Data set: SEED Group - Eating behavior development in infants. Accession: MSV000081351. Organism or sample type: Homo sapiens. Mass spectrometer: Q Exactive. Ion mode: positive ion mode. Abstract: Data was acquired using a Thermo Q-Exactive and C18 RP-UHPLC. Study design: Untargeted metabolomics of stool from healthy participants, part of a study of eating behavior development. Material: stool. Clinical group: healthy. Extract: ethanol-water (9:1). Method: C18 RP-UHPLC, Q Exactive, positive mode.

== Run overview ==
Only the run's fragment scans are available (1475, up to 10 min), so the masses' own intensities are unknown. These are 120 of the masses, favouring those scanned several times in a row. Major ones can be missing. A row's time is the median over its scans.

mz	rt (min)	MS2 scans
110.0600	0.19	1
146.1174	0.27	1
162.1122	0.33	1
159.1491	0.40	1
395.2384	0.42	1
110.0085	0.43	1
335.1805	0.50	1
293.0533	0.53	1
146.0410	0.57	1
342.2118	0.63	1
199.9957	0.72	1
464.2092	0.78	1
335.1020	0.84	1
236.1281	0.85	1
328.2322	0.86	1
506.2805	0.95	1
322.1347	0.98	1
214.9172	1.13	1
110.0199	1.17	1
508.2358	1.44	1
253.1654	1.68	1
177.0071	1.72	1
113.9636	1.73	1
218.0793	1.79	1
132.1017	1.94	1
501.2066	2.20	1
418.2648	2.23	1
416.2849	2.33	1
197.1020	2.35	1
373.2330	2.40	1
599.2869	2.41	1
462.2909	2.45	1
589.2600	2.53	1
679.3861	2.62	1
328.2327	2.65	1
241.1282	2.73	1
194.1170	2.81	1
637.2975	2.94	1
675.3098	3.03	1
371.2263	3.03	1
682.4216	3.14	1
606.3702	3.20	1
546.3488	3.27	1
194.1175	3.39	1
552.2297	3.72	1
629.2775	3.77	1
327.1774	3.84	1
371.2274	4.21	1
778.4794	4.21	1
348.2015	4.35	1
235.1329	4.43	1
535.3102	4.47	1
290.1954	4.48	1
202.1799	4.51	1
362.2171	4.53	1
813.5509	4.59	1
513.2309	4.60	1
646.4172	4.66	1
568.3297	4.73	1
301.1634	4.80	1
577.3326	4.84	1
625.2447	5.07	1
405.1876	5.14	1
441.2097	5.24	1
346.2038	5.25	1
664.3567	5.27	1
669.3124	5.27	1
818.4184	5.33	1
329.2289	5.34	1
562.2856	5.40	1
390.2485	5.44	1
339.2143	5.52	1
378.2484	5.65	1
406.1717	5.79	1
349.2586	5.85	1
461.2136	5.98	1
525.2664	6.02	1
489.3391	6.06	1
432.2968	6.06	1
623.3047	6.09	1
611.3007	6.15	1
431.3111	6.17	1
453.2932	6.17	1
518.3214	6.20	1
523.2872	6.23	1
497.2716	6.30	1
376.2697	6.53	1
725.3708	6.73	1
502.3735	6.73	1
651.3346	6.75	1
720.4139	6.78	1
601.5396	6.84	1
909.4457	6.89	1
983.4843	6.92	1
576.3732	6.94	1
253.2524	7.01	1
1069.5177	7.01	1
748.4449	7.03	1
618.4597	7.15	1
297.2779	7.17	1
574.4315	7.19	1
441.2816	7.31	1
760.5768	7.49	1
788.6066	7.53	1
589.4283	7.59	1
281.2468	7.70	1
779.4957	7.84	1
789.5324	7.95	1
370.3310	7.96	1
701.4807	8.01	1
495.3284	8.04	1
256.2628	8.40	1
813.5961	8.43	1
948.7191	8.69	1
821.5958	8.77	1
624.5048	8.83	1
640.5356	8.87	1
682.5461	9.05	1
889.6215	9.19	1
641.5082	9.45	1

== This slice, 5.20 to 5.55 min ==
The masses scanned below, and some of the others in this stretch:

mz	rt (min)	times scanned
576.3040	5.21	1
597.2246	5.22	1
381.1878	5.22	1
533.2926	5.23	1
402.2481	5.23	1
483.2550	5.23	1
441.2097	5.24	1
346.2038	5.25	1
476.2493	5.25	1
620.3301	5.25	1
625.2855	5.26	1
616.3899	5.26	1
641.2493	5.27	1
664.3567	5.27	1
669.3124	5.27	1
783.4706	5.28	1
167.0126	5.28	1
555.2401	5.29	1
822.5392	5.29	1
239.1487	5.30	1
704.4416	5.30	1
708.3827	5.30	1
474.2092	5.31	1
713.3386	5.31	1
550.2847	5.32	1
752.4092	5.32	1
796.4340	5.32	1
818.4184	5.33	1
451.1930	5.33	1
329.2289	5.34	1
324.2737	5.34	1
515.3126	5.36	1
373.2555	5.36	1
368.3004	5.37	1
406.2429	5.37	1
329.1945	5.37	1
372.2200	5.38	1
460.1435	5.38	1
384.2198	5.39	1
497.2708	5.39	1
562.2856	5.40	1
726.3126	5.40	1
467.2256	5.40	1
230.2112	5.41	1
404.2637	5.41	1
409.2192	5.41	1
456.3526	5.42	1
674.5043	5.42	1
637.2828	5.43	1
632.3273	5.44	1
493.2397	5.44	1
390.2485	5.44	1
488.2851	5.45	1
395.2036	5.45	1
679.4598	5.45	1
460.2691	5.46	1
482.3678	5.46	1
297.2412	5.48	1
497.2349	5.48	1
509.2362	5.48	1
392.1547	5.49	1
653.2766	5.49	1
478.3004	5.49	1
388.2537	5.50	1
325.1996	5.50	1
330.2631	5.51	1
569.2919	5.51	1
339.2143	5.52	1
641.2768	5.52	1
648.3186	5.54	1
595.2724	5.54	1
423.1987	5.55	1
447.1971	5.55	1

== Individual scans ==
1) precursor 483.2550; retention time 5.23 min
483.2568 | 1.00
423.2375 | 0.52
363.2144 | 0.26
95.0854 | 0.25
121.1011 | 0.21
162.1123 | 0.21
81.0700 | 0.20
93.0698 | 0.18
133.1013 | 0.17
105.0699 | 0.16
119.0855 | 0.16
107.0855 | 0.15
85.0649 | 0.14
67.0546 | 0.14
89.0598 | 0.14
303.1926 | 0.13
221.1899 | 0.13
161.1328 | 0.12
Best ion formula, uncertain: C23H40NaO9+. Estimated probability 0.59.
Annotated peaks: m/z 67.0546 C5H7+; m/z 81.0700 C6H9+; m/z 85.0649 C5H9O+; m/z 89.0598 C4H9O2+; m/z 93.0698 C7H9+; m/z 95.0854 C7H11+; m/z 105.0699 C8H9+; m/z 107.0855 C8H11+; m/z 119.0855 C9H11+; m/z 121.1011 C9H13+; m/z 161.1328 C12H17+; m/z 221.1899 C15H25O+; m/z 303.1926 C17H28NaO3+; m/z 363.2144 C19H32NaO5+; m/z 423.2375 C23H35O7+; m/z 483.2568 C23H40NaO9+ precursor

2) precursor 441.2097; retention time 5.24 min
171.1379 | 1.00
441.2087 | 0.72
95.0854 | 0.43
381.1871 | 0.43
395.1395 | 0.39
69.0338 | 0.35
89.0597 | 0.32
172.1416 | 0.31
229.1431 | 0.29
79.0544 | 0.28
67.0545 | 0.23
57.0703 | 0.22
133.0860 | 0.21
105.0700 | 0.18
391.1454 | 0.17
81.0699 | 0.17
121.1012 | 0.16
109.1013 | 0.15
Likely formula C20H34O9 ([M+Na]+, ion C20H34NaO9+). Estimated probability 0.89.
Annotated peaks: m/z 57.0703 C4H9+; m/z 67.0545 C5H7+; m/z 69.0338 C4H5O+; m/z 79.0544 C6H7+; m/z 81.0699 C6H9+; m/z 89.0597 C4H9O2+; m/z 95.0854 C7H11+; m/z 105.0700 C8H9+; m/z 109.1013 C8H13+; m/z 121.1012 C9H13+; m/z 171.1379 C10H19O2+; m/z 229.1431 C12H21O4+; m/z 381.1871 C18H30NaO7+ (loss of C2H4O2); m/z 441.2087 C20H34NaO9+ precursor

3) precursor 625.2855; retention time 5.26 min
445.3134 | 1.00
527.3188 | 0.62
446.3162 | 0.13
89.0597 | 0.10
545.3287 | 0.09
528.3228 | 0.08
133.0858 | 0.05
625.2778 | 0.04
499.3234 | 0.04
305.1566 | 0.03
Likely formula C26H50O13S ([M+Na]+, ion C26H50NaO13S+). Another ion of the same compound would help confirm this. Estimated probability 0.89.
Annotated peaks: m/z 89.0597 C4H9O2+; m/z 445.3134 C22H46NaO7+; m/z 527.3188 C26H48NaO9+ (loss of H2O4S); m/z 545.3287 C26H50NaO10+ (loss of SO3)

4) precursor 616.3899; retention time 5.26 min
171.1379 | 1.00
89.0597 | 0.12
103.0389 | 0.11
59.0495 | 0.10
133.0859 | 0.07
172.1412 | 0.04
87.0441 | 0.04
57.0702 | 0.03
Likely CCCCCCCC(=O)OCCOCCOCCOCCOCCOCCOCCOCCOCCOCC(=O)O (C28H54O13, [M+NH4]+). Estimated probability 0.74.
Annotated peaks: m/z 59.0495 C3H7O+; m/z 87.0441 C4H7O2+; m/z 89.0597 C4H9O2+; m/z 103.0389 C4H7O3+; m/z 171.1379 C10H19O2+
Candidates for C28H54O13 [M+NH4]+, with the chance of each: 0.74 CCCCCCCC(=O)OCCOCCOCCOCCOCCOCCOCCOCCOCCOCC(=O)O; 0.04 CCCCC(CC)C(=O)OCCOCCOCCOCCOCCOCCOCCOCCOCCOCC(=O)O; 0.22 something else

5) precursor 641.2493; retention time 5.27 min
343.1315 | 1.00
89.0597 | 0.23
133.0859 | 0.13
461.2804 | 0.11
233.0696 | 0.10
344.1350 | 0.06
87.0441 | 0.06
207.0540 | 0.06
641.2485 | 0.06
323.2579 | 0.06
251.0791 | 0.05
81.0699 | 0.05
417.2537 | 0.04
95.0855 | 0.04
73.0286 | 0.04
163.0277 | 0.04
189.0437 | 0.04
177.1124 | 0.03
By mass alone: 89.0597 C4H9O2+, 87.0441 C4H7O2+. Possible markers: 89.0597 (polyethylene glycol unit).

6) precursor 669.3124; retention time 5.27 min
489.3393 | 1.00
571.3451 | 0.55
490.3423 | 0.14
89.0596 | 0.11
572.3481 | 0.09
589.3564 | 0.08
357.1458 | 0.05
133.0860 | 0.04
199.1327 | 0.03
Best ion formula, uncertain: C28H54NaO14S+. Estimated probability 0.51.
Annotated peaks: m/z 89.0596 C4H9O2+; m/z 489.3393 C24H50NaO8+; m/z 571.3451 C28H52NaO10+ (loss of H2O4S); m/z 589.3564 C28H54NaO11+ (loss of SO3)

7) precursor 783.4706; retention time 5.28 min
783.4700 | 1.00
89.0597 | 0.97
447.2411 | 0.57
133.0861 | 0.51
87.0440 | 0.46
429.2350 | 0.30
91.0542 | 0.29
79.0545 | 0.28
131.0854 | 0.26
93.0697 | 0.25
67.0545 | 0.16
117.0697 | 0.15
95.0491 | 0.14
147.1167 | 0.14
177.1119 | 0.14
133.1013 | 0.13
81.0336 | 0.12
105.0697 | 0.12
[M+Na]+ of C36H72O16; best candidate, uncertain: CCCCCCCC(=O)OCCOCCOCCOCCOCCOCCOCCOCCOCCOCCOCCOCCOCCOCCO. Estimated probability 0.60. Class: Fatty Acyls. Another ion of the same compound would help confirm this.
Annotated peaks: m/z 67.0545 C5H7+; m/z 79.0545 C6H7+; m/z 81.0336 C5H5O+; m/z 87.0440 C4H7O2+; m/z 89.0597 C4H9O2+; m/z 91.0542 C7H7+; m/z 93.0697 C7H9+; m/z 95.0491 C6H7O+; m/z 105.0697 C8H9+; m/z 117.0697 C9H9+; m/z 131.0854 C10H11+; m/z 147.1167 C11H15+; m/z 177.1119 C8H17O4+; m/z 429.2350 C18H37O11+; m/z 783.4700 C36H72NaO16+ precursor

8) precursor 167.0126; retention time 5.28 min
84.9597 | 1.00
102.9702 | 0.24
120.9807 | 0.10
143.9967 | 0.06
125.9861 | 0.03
Likely inorganic or metal-containing ion. Estimated probability 0.80.

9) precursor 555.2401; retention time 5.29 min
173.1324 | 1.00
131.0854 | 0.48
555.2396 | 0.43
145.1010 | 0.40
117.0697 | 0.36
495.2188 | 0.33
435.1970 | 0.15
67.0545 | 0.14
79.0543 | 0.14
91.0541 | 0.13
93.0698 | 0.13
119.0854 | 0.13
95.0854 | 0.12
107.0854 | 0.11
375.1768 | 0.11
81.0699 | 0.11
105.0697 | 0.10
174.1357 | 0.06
Best ion formula, uncertain: C25H40NaO12+. Another ion of the same compound would help confirm this. Estimated probability 0.71.
Annotated peaks: m/z 67.0545 C5H7+; m/z 79.0543 C6H7+; m/z 81.0699 C6H9+; m/z 91.0541 C7H7+; m/z 93.0698 C7H9+; m/z 95.0854 C7H11+; m/z 105.0697 C8H9+; m/z 107.0854 C8H11+; m/z 117.0697 C9H9+; m/z 119.0854 C9H11+; m/z 131.0854 C10H11+; m/z 145.1010 C11H13+; m/z 173.1324 C13H17+; m/z 375.1768 C19H28NaO6+; m/z 435.1970 C21H32NaO8+; m/z 495.2188 C23H36NaO10+ (loss of C2H4O2); m/z 555.2396 C25H40NaO12+ precursor

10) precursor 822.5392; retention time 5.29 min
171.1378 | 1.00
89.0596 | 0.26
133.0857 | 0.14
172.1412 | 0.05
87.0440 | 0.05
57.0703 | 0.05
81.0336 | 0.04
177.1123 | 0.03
Likely CCCCCCCC(=O)OCCOCCOCCOCCOCCOCCOCCOCCOCCOCCOCCOCCOCCOCCOCCO (C38H76O17, [M+NH4]+). Estimated probability 0.72. Class: Fatty Acyls.
Annotated peaks: m/z 57.0703 C4H9+; m/z 87.0440 C4H7O2+; m/z 89.0596 C4H9O2+; m/z 171.1378 C10H19O2+
Candidates for C38H76O17 [M+NH4]+, with the chance of each: 0.72 CCCCCCCC(=O)OCCOCCOCCOCCOCCOCCOCCOCCOCCOCCOCCOCCOCCOCCOCCO; 0.04 CCCCC(CC)C(=O)OCCOCCOCCOCCOCCOCCOCCOCCOCCOCCOCCOCCOCCOCCOCCO; 0.24 something else

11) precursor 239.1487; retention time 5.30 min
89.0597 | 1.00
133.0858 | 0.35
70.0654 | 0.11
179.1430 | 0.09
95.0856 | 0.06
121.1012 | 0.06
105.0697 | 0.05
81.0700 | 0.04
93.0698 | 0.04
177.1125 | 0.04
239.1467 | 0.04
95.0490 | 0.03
By mass alone: 89.0597 C4H9O2+, 70.0654 C4H8N+. Possible markers: 89.0597 (polyethylene glycol unit).

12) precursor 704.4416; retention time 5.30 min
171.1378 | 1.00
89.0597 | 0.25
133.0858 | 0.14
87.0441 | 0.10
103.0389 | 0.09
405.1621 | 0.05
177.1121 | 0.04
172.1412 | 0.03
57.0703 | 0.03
[M+NH4]+ of C32H62O15; best candidate, uncertain: CCCCCCCC(=O)OCCOCCOCCOCCOCCOCCOCCOCCOCCOCCOCCOCC(=O)O. Estimated probability 0.54. Class: Carboxylic acids and derivatives.
Annotated peaks: m/z 87.0441 C4H7O2+; m/z 89.0597 C4H9O2+; m/z 103.0389 C4H7O3+; m/z 171.1378 C10H19O2+; m/z 177.1121 C8H17O4+; m/z 405.1621 C14H29O13+
Candidates for C32H62O15 [M+NH4]+, with the chance of each: 0.54 CCCCCCCC(=O)OCCOCCOCCOCCOCCOCCOCCOCCOCCOCCOCCOCC(=O)O; 0.03 CCCCCCCC(=O)OCCOC(=O)COCCOCCOCCOCCOCCOCCOCCOCCOCCOCCO (in silico); 0.43 something else

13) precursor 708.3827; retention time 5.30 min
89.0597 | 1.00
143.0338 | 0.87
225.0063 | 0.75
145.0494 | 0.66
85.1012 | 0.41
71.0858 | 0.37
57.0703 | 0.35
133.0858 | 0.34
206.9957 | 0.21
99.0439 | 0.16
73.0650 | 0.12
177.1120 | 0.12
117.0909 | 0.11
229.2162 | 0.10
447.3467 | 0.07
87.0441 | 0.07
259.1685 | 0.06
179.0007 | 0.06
By mass alone: 117.0909 C6H13O2+, 99.0439 C5H7O2+, 89.0597 C4H9O2+, 87.0441 C4H7O2+, 85.1012 C6H13+, 73.0650 C4H9O+, 71.0858 C5H11+, 57.0703 C4H9+. Possible markers: 89.0597 (polyethylene glycol unit).

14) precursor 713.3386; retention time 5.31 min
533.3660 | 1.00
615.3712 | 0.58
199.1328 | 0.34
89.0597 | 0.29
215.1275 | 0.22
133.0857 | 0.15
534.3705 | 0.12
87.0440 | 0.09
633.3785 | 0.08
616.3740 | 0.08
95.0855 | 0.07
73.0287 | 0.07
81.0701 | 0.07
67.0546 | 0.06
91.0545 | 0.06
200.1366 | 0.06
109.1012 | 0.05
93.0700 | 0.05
By mass alone: 109.1012 C8H13+, 95.0855 C7H11+, 93.0700 C7H9+, 91.0545 C7H7+, 89.0597 C4H9O2+, 87.0440 C4H7O2+, 81.0701 C6H9+, 73.0287 C3H5O2+, 67.0546 C5H7+. Possible markers: 89.0597 (polyethylene glycol unit).

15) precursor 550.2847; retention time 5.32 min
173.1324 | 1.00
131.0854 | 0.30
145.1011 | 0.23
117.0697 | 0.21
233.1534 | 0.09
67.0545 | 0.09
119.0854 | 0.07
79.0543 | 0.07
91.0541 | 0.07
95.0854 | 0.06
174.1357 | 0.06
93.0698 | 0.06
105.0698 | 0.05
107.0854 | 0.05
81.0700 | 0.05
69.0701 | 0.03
Likely formula C25H40O12 ([M+NH4]+, ion C25H44NO12+). Estimated probability 0.79.
Annotated peaks: m/z 67.0545 C5H7+; m/z 79.0543 C6H7+; m/z 81.0700 C6H9+; m/z 91.0541 C7H7+; m/z 93.0698 C7H9+; m/z 95.0854 C7H11+; m/z 105.0698 C8H9+; m/z 107.0854 C8H11+; m/z 117.0697 C9H9+; m/z 119.0854 C9H11+; m/z 131.0854 C10H11+; m/z 145.1011 C11H13+; m/z 173.1324 C13H17+; m/z 233.1534 C15H21O2+

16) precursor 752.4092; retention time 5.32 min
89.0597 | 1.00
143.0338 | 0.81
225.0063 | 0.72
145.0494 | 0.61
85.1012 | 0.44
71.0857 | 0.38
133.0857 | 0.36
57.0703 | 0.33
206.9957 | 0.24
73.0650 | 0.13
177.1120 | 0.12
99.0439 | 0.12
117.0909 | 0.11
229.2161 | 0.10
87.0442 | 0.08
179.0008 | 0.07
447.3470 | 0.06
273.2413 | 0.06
By mass alone: 117.0909 C6H13O2+, 89.0597 C4H9O2+, 87.0442 C4H7O2+, 85.1012 C6H13+, 73.0650 C4H9O+, 71.0857 C5H11+, 57.0703 C4H9+. Possible markers: 89.0597 (polyethylene glycol unit).

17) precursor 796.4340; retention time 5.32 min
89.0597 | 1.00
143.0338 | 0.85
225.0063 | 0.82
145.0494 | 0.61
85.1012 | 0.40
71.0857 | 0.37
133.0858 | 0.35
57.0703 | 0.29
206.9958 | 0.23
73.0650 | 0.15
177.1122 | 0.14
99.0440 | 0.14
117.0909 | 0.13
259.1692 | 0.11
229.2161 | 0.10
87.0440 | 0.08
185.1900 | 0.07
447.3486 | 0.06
By mass alone: 99.0440 C5H7O2+, 89.0597 C4H9O2+, 87.0440 C4H7O2+, 85.1012 C6H13+, 73.0650 C4H9O+, 71.0857 C5H11+, 57.0703 C4H9+. Possible markers: 89.0597 (polyethylene glycol unit).

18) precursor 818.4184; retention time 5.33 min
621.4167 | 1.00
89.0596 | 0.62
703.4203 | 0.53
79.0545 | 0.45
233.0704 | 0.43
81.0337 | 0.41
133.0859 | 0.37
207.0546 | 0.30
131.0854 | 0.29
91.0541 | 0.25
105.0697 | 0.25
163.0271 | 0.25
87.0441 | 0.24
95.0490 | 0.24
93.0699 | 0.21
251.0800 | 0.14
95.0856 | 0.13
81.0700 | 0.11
By mass alone: 131.0854 C10H11+, 105.0697 C8H9+, 95.0856 C7H11+, 93.0699 C7H9+, 91.0541 C7H7+, 89.0596 C4H9O2+, 87.0441 C4H7O2+, 81.0700 C6H9+, 81.0337 C5H5O+, 79.0545 C6H7+. Possible markers: 91.0541 (benzyl or tropylium), 89.0596 (polyethylene glycol unit).

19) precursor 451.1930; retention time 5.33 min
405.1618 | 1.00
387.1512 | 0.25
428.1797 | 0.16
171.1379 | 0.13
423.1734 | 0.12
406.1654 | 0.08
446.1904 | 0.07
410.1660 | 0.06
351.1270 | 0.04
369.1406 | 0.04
Best ion formula, uncertain: C21H32NaO9+. Another ion of the same compound would help confirm this. Much of the strong signal is not assigned to this ion.

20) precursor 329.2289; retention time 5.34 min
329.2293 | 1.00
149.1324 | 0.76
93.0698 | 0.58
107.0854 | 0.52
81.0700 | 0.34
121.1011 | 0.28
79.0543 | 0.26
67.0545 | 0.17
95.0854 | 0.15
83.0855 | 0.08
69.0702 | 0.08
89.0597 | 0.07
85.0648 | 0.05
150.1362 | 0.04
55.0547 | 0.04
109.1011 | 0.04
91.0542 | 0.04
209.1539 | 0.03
[M+Na]+ of C16H34O5; best candidate, uncertain: CCCCCCCCOCCOCCOCCOCCO. Estimated probability 0.53. Class: Organooxygen compounds. Another ion of the same compound would help confirm this.
Annotated peaks: m/z 55.0547 C4H7+; m/z 67.0545 C5H7+; m/z 69.0702 C5H9+; m/z 79.0543 C6H7+; m/z 81.0700 C6H9+; m/z 83.0855 C6H11+; m/z 85.0648 C5H9O+; m/z 89.0597 C4H9O2+; m/z 91.0542 C7H7+; m/z 93.0698 C7H9+; m/z 95.0854 C7H11+; m/z 107.0854 C8H11+; m/z 109.1011 C8H13+; m/z 121.1011 C9H13+; m/z 149.1324 C11H17+; m/z 209.1539 C13H21O2+; m/z 329.2293 C16H34NaO5+ precursor

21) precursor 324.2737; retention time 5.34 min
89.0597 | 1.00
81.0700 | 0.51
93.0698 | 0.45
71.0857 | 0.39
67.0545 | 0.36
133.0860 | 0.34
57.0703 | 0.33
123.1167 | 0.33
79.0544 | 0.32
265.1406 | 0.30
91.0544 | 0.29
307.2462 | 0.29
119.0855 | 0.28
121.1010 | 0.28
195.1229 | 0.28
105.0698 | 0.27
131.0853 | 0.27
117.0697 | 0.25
Appears at about the same time as scan 20, and the two masses fit one molecule, C16H34O5, as [M+Na]+ there and [M+NH4]+ here. [M+NH4]+ of C16H34O5; best candidate, uncertain: CCCCCCCCOCCOCCOCCOCCO. Estimated probability 0.56. Class: Organooxygen compounds. This scan alone may not settle the call.
Annotated peaks: m/z 57.0703 C4H9+; m/z 67.0545 C5H7+; m/z 71.0857 C5H11+; m/z 79.0544 C6H7+; m/z 81.0700 C6H9+; m/z 89.0597 C4H9O2+; m/z 91.0544 C7H7+; m/z 93.0698 C7H9+; m/z 105.0698 C8H9+; m/z 117.0697 C9H9+; m/z 119.0855 C9H11+; m/z 121.1010 C9H13+; m/z 123.1167 C9H15+; m/z 131.0853 C10H11+; m/z 195.1229 C8H19O5+
Candidates for C16H34O5 [M+NH4]+, with the chance of each: 0.56 CCCCCCCCOCCOCCOCCOCCO; 0.44 something else

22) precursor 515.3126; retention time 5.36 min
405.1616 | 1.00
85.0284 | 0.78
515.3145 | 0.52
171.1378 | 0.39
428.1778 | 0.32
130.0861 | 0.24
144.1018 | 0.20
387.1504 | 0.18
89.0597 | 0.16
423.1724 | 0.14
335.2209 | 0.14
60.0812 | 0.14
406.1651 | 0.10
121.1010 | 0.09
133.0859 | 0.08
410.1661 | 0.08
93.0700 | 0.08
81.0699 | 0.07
By mass alone: 144.1018 C7H14NO2+, 130.0861 C6H12NO2+, 121.1010 C9H13+, 93.0700 C7H9+, 89.0597 C4H9O2+, 85.0284 C4H5O2+, 81.0699 C6H9+, 60.0812 C3H10N+. Possible markers: 89.0597 (polyethylene glycol unit), 85.0284 (the acylcarnitine marker).

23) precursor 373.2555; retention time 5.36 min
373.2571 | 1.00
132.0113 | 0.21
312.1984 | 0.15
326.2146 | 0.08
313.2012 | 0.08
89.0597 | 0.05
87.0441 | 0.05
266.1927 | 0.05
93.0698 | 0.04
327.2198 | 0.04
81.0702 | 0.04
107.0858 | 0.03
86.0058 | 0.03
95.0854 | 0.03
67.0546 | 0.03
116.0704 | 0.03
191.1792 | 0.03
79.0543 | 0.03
Composition C18H38NaO6+; not identified further. Another ion of the same compound would help confirm this.

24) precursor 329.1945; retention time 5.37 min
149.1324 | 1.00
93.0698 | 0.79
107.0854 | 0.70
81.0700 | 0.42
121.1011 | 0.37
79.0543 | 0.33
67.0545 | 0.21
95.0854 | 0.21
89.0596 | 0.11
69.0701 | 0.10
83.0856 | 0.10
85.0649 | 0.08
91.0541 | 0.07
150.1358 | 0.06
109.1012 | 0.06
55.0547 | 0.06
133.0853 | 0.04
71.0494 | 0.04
Likely formula C17H28O6 ([M+H]+, ion C17H29O6+). Estimated probability 0.85. Class: Carboxylic acids and derivatives.
Annotated peaks: m/z 55.0547 C4H7+; m/z 67.0545 C5H7+; m/z 69.0701 C5H9+; m/z 71.0494 C4H7O+; m/z 79.0543 C6H7+; m/z 81.0700 C6H9+; m/z 83.0856 C6H11+; m/z 85.0649 C5H9O+; m/z 89.0596 C4H9O2+; m/z 91.0541 C7H7+; m/z 93.0698 C7H9+; m/z 95.0854 C7H11+; m/z 107.0854 C8H11+; m/z 109.1012 C8H13+; m/z 121.1011 C9H13+; m/z 149.1324 C11H17+

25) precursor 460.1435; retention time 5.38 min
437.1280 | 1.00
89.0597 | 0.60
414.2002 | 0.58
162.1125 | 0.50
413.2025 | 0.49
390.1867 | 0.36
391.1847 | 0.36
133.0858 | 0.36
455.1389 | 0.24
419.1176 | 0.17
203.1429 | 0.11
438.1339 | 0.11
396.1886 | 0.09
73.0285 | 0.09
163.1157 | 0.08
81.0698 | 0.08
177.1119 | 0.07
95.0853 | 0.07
By mass alone: 162.1125 C7H16NO3+, 95.0853 C7H11+, 89.0597 C4H9O2+, 81.0698 C6H9+, 73.0285 C3H5O2+. Possible markers: 89.0597 (polyethylene glycol unit).

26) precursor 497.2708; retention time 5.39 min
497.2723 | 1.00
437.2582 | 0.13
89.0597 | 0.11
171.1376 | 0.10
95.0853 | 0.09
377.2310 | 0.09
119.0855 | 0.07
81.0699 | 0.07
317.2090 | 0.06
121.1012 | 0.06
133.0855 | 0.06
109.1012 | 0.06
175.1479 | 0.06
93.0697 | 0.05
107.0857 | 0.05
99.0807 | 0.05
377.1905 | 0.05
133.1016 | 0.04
Likely formula C24H42O9 ([M+Na]+, ion C24H42NaO9+). This scan alone may not settle the call. Estimated probability 0.92.
Annotated peaks: m/z 81.0699 C6H9+; m/z 89.0597 C4H9O2+; m/z 93.0697 C7H9+; m/z 95.0853 C7H11+; m/z 99.0807 C6H11O+; m/z 107.0857 C8H11+; m/z 109.1012 C8H13+; m/z 119.0855 C9H11+; m/z 121.1012 C9H13+; m/z 171.1376 C10H19O2+; m/z 175.1479 C13H19+; m/z 317.2090 C18H30NaO3+; m/z 497.2723 C24H42NaO9+ precursor

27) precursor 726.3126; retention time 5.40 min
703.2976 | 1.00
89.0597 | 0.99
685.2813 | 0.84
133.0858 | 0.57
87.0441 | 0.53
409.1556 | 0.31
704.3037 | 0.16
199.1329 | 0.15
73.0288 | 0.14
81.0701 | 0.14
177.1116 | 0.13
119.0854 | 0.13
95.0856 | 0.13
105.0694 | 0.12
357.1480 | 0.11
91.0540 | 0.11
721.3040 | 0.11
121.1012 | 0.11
By mass alone: 121.1012 C9H13+, 119.0854 C9H11+, 105.0694 C8H9+, 95.0856 C7H11+, 91.0540 C7H7+, 89.0597 C4H9O2+, 87.0441 C4H7O2+, 81.0701 C6H9+, 73.0288 C3H5O2+. Possible markers: 89.0597 (polyethylene glycol unit).

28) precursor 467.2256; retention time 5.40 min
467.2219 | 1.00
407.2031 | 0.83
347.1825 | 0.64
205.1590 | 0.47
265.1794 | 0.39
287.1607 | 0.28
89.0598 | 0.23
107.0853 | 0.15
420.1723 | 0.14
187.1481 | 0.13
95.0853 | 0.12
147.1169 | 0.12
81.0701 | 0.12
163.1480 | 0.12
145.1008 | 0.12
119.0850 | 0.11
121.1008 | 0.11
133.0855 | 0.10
By mass alone: 163.1480 C12H19+, 147.1169 C11H15+, 145.1008 C11H13+, 121.1008 C9H13+, 119.0850 C9H11+, 107.0853 C8H11+, 95.0853 C7H11+, 89.0598 C4H9O2+, 81.0701 C6H9+. Possible markers: 89.0598 (polyethylene glycol unit). Formula candidates: C22H36NaO9+, score 0.15.

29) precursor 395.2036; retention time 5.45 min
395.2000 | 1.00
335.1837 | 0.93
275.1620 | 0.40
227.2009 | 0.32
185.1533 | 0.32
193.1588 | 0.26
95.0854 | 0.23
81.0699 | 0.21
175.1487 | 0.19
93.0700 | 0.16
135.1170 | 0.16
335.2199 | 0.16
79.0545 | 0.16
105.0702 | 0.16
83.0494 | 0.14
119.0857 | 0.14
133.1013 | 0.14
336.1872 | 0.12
Mass differences fit C2H4O2 to 335.1837. By mass alone: 135.1170 C10H15+, 119.0857 C9H11+, 105.0702 C8H9+, 95.0854 C7H11+, 93.0700 C7H9+, 83.0494 C5H7O+, 81.0699 C6H9+, 79.0545 C6H7+. Formula candidates: C19H32NaO7+, score 0.16.

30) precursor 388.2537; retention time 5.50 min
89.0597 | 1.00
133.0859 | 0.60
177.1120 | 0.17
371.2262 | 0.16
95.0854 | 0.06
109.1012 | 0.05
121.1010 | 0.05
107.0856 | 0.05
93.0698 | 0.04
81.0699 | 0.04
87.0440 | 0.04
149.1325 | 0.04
Likely Octaethylene glycol, OCCOCCOCCOCCOCCOCCOCCOCCO (C16H34O9, [M+NH4]+). Estimated probability 0.88.
Annotated peaks: m/z 81.0699 C6H9+; m/z 87.0440 C4H7O2+; m/z 89.0597 C4H9O2+; m/z 93.0698 C7H9+; m/z 95.0854 C7H11+; m/z 107.0856 C8H11+; m/z 109.1012 C8H13+; m/z 121.1010 C9H13+; m/z 177.1120 C8H17O4+; m/z 371.2262 C16H35O9+ (loss of NH3)
Candidates for C16H34O9 [M+NH4]+, with the chance of each: 0.88 Octaethylene glycol, OCCOCCOCCOCCOCCOCCOCCOCCO; 0.12 something else

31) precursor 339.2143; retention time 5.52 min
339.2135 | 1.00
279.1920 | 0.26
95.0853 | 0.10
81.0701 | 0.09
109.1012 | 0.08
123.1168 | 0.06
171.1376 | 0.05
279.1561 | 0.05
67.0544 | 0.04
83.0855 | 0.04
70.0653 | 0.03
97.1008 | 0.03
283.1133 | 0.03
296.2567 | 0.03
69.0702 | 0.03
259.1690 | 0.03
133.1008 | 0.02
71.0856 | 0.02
By mass alone: 123.1168 C9H15+, 109.1012 C8H13+, 97.1008 C7H13+, 95.0853 C7H11+, 83.0855 C6H11+, 81.0701 C6H9+, 71.0856 C5H11+, 70.0653 C4H8N+, 69.0702 C5H9+, 67.0544 C5H7+.

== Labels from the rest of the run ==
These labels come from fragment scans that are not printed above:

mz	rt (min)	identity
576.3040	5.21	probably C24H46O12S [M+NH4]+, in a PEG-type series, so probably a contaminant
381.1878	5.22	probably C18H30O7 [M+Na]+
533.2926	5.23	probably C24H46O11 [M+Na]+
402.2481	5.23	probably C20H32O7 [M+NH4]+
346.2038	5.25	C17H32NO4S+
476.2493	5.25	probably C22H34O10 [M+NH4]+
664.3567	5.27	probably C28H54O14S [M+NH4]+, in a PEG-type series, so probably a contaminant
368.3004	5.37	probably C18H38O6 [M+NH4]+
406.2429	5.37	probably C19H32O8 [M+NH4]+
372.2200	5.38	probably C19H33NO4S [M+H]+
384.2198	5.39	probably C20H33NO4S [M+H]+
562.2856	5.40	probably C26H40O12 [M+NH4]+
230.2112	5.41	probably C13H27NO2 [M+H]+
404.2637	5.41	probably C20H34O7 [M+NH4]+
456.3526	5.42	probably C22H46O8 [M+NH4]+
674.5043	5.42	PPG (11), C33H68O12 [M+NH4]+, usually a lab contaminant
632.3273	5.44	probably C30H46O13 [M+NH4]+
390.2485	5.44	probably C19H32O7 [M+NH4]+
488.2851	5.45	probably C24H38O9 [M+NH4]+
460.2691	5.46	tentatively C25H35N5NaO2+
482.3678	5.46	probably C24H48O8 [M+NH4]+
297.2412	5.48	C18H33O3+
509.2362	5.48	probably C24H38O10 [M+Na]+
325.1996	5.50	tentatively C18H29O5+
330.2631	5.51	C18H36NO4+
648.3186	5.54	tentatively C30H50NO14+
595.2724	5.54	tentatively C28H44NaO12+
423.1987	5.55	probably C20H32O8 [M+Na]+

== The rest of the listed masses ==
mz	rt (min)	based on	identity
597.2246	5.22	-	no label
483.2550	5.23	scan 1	tentatively C23H40NaO9+
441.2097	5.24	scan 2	probably C20H34O9 [M+Na]+
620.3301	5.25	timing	probably [M+NH4]+ of the molecule that gives 625.2855 (C26H50O13S), in a PEG-type series, so probably a contaminant
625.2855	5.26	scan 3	probably C26H50O13S [M+Na]+, in a PEG-type series, so probably a contaminant
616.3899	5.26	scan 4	likely CCCCCCCC(=O)OCCOCCOCCOCCOCCOCCOCCOCCOCCOCC(=O)O, C28H54O13 [M+NH4]+, usually a lab contaminant
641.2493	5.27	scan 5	no label
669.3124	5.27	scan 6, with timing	probably [M+Na]+ of the molecule that gives 664.3567 (C28H54O14S), in a PEG-type series, so probably a contaminant
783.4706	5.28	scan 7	tentatively CCCCCCCC(=O)OCCOCCOCCOCCOCCOCCOCCOCCOCCOCCOCCOCCOCCOCCO, C36H72O16 [M+Na]+, usually a lab contaminant
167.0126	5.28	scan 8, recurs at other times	probably an inorganic or metal-containing ion (perhaps background, or a peak's tail)
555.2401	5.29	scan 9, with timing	probably [M+Na]+ of the molecule that gives 550.2847 (C25H40O12)
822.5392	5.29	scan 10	likely CCCCCCCC(=O)OCCOCCOCCOCCOCCOCCOCCOCCOCCOCCOCCOCCOCCOCCOCCO, C38H76O17 [M+NH4]+, usually a lab contaminant
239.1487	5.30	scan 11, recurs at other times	no label (perhaps background, or a peak's tail)
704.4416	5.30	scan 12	tentatively CCCCCCCC(=O)OCCOCCOCCOCCOCCOCCOCCOCCOCCOCCOCCOCC(=O)O, C32H62O15 [M+NH4]+, usually a lab contaminant
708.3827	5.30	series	probably a PEG-type polymer or detergent, in a series with steps of C2H4O
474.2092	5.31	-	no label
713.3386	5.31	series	probably a PEG-type polymer or detergent, in a series with steps of C2H4O
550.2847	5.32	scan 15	probably C25H40O12 [M+NH4]+
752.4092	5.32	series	probably a PEG-type polymer or detergent, in a series with steps of C2H4O
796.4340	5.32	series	probably a PEG-type polymer or detergent, in a series with steps of C2H4O
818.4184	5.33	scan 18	no label
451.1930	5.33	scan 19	tentatively C21H32NaO9+ (the spectrum may be mixed)
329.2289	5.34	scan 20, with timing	probably [M+Na]+ of the molecule that gives 324.2737 (tentatively CCCCCCCCOCCOCCOCCOCCO), usually a lab contaminant
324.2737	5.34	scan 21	tentatively CCCCCCCCOCCOCCOCCOCCO, C16H34O5 [M+NH4]+, usually a lab contaminant
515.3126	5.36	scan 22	no label
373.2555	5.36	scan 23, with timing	probably [M+Na]+ of the molecule that gives 368.3004 (C18H38O6)
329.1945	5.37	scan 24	probably C17H28O6 [M+H]+
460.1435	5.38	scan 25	no label
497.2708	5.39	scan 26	probably C24H42O9 [M+Na]+
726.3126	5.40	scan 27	no label
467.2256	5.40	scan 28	no label
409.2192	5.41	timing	probably [M+Na]+ of the molecule that gives 404.2637 (C20H34O7)
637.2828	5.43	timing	probably [M+Na]+ of the molecule that gives 632.3273 (C30H46O13)
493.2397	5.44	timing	probably [M+Na]+ of the molecule that gives 488.2851 (C24H38O9)
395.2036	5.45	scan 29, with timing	probably [M+Na]+ of the molecule that gives 390.2485 (C19H32O7)
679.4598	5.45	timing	probably [M+Na]+ of the molecule that gives 674.5043 (PPG (11)), usually a lab contaminant
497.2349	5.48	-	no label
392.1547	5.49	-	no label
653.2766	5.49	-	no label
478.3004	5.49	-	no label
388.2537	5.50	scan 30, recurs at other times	likely Octaethylene glycol, C16H34O9 [M+NH4]+, usually a lab contaminant (perhaps background, or a peak's tail)
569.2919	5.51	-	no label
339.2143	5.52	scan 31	no label
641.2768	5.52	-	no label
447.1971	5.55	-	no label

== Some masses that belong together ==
- At 5.26 min, 2 masses probably come from one molecule, C26H50O13S, in a PEG-type series, so probably a contaminant: 625.2855 [M+Na]+ and 620.3301 [M+NH4]+.
- At 5.27 min, 2 masses probably come from one molecule, C28H54O14S, in a PEG-type series, so probably a contaminant: 664.3567 [M+NH4]+ and 669.3124 [M+Na]+.
- At 5.32 min, 2 masses probably come from one molecule, C25H40O12: 550.2847 [M+NH4]+ and 555.2401 [M+Na]+.
- At 5.34 min, 2 masses probably come from one molecule, tentatively CCCCCCCCOCCOCCOCCOCCO (C16H34O5), usually a lab contaminant: 324.2737 [M+NH4]+ and 329.2289 [M+Na]+.
- At 5.37 min, 2 masses probably come from one molecule, C18H38O6: 368.3004 [M+NH4]+ and 373.2555 [M+Na]+.
- At 5.41 min, 2 masses probably come from one molecule, C20H34O7: 404.2637 [M+NH4]+ and 409.2192 [M+Na]+.
- At 5.42 min, 2 masses probably come from one molecule, PPG (11) (C33H68O12), usually a lab contaminant: 674.5043 [M+NH4]+ and 679.4598 [M+Na]+.
- At 5.44 min, 2 masses probably come from one molecule, C30H46O13: 632.3273 [M+NH4]+ and 637.2828 [M+Na]+.
- At 5.44 min, 2 masses probably come from one molecule, C19H32O7: 390.2485 [M+NH4]+ and 395.2036 [M+Na]+.
- At 5.45 min, 2 masses probably come from one molecule, C24H38O9: 488.2851 [M+NH4]+ and 493.2397 [M+Na]+.